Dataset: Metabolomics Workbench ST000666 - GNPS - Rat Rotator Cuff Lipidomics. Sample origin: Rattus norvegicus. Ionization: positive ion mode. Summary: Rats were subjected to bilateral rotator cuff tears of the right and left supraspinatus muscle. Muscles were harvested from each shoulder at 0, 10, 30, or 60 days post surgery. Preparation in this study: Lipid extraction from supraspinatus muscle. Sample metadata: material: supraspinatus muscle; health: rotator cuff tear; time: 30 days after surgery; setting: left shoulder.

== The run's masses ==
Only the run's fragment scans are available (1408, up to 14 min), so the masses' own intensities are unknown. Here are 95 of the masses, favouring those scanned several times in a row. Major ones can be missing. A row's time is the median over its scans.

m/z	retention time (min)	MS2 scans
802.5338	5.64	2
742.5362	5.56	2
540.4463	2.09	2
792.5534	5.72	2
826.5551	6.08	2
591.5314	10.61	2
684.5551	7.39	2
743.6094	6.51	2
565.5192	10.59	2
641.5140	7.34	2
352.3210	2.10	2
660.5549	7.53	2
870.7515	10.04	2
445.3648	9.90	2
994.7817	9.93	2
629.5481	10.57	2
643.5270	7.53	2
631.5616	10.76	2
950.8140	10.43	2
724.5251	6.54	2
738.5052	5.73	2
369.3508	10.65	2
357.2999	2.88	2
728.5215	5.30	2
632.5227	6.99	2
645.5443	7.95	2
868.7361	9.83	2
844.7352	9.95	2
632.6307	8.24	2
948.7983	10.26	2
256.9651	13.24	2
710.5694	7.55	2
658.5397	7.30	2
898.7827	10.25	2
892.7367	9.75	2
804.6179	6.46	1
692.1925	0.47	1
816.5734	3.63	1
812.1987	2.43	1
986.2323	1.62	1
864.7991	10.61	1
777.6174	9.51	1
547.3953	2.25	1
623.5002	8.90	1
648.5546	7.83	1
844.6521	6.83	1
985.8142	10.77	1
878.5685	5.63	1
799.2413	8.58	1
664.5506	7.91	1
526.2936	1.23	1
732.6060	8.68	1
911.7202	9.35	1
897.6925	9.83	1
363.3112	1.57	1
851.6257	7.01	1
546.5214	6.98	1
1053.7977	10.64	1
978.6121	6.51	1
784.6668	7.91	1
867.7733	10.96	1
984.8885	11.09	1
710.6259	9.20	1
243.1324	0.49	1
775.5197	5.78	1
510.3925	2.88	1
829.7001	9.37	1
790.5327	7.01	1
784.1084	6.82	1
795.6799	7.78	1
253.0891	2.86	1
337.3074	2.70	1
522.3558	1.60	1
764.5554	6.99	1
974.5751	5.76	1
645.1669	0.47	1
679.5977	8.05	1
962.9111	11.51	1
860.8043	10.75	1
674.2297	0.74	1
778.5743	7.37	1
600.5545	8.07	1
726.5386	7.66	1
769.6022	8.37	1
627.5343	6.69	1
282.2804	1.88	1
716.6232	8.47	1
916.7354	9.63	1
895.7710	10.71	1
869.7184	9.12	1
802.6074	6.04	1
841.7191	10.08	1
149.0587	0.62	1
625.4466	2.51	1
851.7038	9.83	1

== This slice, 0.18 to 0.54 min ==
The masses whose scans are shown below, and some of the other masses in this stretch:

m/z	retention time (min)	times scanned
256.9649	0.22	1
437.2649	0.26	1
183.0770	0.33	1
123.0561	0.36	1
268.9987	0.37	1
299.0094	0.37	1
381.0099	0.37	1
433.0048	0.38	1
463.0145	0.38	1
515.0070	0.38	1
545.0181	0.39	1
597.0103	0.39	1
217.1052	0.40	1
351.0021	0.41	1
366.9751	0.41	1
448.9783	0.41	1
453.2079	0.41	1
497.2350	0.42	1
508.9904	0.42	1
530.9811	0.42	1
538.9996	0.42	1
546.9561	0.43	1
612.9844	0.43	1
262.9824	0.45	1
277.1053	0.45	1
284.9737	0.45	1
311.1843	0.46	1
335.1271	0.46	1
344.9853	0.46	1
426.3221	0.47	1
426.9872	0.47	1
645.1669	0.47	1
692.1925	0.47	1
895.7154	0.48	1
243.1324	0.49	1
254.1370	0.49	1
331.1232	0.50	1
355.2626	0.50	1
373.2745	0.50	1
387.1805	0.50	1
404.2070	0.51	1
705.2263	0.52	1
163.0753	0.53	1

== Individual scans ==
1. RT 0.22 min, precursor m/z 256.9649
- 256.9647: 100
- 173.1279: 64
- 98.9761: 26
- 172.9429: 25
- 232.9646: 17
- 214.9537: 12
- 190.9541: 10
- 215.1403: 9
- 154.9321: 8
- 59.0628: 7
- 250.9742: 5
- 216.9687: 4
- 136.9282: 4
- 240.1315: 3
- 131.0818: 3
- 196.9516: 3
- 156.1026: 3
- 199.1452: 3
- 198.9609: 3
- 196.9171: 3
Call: Likely inorganic or metal-containing ion.

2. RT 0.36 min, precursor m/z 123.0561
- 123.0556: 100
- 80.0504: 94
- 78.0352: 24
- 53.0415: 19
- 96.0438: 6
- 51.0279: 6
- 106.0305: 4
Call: Losses from the precursor: HNCO to 80.0504, CH3NO to 78.0352. Fragments with one fitting formula: 80.0504 C5H6N+. No formula scored well. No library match.

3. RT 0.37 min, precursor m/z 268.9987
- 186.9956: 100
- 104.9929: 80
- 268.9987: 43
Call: Reads as salt cluster ion (C6H9O6Na4+).

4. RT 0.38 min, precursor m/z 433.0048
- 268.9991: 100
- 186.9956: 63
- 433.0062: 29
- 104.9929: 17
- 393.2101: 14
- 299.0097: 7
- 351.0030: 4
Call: Reads as salt cluster ion (C10H15O10Na6+).

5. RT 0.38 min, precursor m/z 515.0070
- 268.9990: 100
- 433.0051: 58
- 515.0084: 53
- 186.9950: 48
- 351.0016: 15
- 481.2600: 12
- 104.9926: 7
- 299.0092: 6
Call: Reads as salt cluster ion (C12H18O12Na7+).

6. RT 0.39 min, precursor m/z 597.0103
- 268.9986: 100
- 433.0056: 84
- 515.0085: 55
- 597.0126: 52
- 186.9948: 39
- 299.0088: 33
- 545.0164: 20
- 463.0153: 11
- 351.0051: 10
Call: Reads as salt cluster ion (C14H21O14Na8+).

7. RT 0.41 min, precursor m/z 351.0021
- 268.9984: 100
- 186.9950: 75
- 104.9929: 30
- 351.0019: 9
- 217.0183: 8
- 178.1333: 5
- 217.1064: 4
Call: Reads as salt cluster ion (C8H12O8Na5+).

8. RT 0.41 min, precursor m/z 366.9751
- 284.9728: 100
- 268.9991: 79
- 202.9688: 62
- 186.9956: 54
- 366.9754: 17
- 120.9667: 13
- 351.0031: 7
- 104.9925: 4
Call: Likely inorganic or metal-containing ion.

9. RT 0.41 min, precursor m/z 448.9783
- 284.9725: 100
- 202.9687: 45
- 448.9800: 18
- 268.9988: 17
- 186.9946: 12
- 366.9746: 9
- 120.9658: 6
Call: Likely inorganic or metal-containing ion.

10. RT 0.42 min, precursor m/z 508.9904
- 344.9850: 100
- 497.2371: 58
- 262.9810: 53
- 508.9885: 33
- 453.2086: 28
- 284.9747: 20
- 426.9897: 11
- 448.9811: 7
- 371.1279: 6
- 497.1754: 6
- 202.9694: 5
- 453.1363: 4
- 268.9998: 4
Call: Likely inorganic or metal-containing ion. A better scan would help confirm this.

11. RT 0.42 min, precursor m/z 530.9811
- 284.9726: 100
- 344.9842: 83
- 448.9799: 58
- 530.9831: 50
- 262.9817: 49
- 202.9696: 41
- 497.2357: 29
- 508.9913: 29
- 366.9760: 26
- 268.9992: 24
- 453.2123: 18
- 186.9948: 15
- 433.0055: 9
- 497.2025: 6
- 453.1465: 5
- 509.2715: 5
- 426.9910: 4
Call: Likely inorganic or metal-containing ion.

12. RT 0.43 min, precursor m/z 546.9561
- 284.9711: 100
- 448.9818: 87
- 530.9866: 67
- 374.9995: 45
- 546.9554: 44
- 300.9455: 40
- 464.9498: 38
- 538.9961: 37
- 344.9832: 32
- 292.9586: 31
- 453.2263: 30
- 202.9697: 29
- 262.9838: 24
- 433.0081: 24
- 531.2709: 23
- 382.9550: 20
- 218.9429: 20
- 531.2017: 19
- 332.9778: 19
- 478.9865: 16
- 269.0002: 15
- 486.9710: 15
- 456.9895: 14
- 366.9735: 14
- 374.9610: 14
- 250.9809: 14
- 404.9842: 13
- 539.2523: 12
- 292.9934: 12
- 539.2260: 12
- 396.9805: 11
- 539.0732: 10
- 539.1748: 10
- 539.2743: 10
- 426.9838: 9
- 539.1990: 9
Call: Likely inorganic or metal-containing ion. A better scan would help confirm this.

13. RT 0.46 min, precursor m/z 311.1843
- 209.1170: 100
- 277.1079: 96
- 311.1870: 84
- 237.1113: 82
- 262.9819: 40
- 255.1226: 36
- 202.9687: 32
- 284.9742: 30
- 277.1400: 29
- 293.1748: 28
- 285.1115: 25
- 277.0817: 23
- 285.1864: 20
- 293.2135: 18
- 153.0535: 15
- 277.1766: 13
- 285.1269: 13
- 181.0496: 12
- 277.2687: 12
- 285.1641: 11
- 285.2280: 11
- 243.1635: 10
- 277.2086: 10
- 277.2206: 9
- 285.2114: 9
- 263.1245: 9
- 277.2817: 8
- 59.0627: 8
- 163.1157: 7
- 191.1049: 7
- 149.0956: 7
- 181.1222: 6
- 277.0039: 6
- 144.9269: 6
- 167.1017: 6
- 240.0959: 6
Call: Tentative composition C17H27O5+.

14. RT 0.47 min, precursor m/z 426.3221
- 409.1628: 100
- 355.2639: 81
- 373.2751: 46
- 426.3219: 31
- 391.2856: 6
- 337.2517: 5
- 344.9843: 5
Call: Ion formula C24H44NO5+; adduct and structure open. Class: Steroids and steroid derivatives.
Peak assignments:
- 426.3219 C24H44NO5+ precursor
- 391.2856 C24H39O4+ (loss of H2O + NH3)
- 373.2751 C24H37O3+ (loss of 2 H2O + NH3)
- 355.2639 C24H35O2+
- 337.2517 C24H33O+

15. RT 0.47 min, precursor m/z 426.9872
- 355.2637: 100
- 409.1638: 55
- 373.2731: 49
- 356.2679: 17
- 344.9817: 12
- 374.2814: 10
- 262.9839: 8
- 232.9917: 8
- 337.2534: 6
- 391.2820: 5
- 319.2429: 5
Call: Likely inorganic or metal-containing ion. A better scan would help confirm this.

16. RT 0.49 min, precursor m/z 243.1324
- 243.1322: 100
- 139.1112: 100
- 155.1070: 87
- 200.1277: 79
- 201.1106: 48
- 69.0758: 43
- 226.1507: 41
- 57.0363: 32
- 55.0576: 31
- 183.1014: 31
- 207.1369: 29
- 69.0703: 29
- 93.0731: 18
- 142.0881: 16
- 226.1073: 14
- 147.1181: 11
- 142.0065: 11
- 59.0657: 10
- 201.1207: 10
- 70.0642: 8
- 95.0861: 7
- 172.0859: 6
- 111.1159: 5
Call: Losses from the precursor: NH3 to 226.1073, HNCO to 200.1277. Tentative formulas, best first: C11H19N2O4+, score 0.76. The first would be C11H18N2O4 as [M+H]+. Under C11H19N2O4+: assigned ions: 226.1073 C11H16NO4+, 200.1277 C10H18NO3+, 183.1014 C10H15O3+, 155.1070 C9H15O2+, 139.1112 C9H15O+, 95.0861 C7H11+, 70.0642 C4H8N+, 69.0703 C5H9+. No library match.

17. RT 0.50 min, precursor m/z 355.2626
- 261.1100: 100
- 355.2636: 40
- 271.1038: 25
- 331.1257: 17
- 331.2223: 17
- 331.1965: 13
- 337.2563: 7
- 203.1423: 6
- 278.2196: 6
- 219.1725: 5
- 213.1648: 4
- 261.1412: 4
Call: Tentative composition C24H35O2+. This ion alone may not settle the call. Much of the strong signal is not assigned to this ion.

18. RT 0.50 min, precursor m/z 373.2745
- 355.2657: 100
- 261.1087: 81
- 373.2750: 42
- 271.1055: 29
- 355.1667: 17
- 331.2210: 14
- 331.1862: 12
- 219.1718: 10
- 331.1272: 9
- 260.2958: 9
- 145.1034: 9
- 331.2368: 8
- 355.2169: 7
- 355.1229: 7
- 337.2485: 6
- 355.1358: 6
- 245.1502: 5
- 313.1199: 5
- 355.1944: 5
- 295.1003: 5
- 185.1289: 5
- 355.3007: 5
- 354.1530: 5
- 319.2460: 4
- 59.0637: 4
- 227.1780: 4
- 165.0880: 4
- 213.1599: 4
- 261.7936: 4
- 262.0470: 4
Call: Likely formula C24H36O3 ([M+H]+, ion C24H37O3+).

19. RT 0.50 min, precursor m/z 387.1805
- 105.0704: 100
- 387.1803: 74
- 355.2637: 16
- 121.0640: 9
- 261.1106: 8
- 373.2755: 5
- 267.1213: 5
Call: Likely formula C22H26O6 ([M+H]+, ion C22H27O6+). A better scan would help confirm this.
Chance of each structure for C22H26O6 [M+H]+:
- Cc1ccc(C2OC3COC(c4ccc(C)cc4)OC3C(C(O)CO)O2)cc1 (0.34)
- Cc1cccc(C2OC3COC(c4cccc(C)c4)OC3C(C(O)CO)O2)c1 (0.03)
- none of these (0.63)
Peak assignments:
- 387.1803 C22H27O6+ precursor
- 267.1213 C14H19O5+
- 121.0640 C8H9O+
- 105.0704 C8H9+

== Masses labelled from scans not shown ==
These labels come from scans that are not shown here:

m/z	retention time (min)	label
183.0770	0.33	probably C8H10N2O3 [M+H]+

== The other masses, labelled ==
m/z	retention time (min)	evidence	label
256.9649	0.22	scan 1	probably an inorganic or metal-containing ion
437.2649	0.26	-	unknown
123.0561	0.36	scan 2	unknown
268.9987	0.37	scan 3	probably a salt cluster ion
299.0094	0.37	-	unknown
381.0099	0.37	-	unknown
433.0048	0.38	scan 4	probably a salt cluster ion
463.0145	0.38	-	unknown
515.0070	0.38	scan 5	probably a salt cluster ion
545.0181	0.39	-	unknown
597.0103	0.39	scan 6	probably a salt cluster ion
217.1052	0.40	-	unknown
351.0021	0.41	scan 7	probably a salt cluster ion
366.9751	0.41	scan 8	probably an inorganic or metal-containing ion
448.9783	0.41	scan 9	probably an inorganic or metal-containing ion
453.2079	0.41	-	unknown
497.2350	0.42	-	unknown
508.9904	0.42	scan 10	probably an inorganic or metal-containing ion
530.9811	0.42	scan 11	probably an inorganic or metal-containing ion
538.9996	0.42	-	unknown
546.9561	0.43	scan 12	probably an inorganic or metal-containing ion
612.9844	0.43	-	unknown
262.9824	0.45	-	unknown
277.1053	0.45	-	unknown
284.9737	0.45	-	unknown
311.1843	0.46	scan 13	tentatively C17H27O5+
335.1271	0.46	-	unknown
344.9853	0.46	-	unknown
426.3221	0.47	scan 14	C24H44NO5+
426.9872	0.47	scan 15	probably an inorganic or metal-containing ion
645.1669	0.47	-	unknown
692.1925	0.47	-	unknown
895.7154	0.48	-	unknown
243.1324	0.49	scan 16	unknown
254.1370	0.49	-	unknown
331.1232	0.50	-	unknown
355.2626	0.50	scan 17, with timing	probably [M+H-H2O]+ of the molecule that gives 373.2745 (C24H36O3)
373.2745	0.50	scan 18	probably C24H36O3 [M+H]+
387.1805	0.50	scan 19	probably C22H26O6 [M+H]+
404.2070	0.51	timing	probably [M+NH4]+ of the molecule that gives 387.1805 (C22H26O6)
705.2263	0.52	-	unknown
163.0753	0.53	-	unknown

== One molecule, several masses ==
- At 0.50 min, 2 masses probably come from one molecule, C24H36O3: 373.2745 [M+H]+ and 355.2626 [M+H-H2O]+.
- At 0.50 min, 2 masses probably come from one molecule, C22H26O6: 387.1805 [M+H]+ and 404.2070 [M+NH4]+.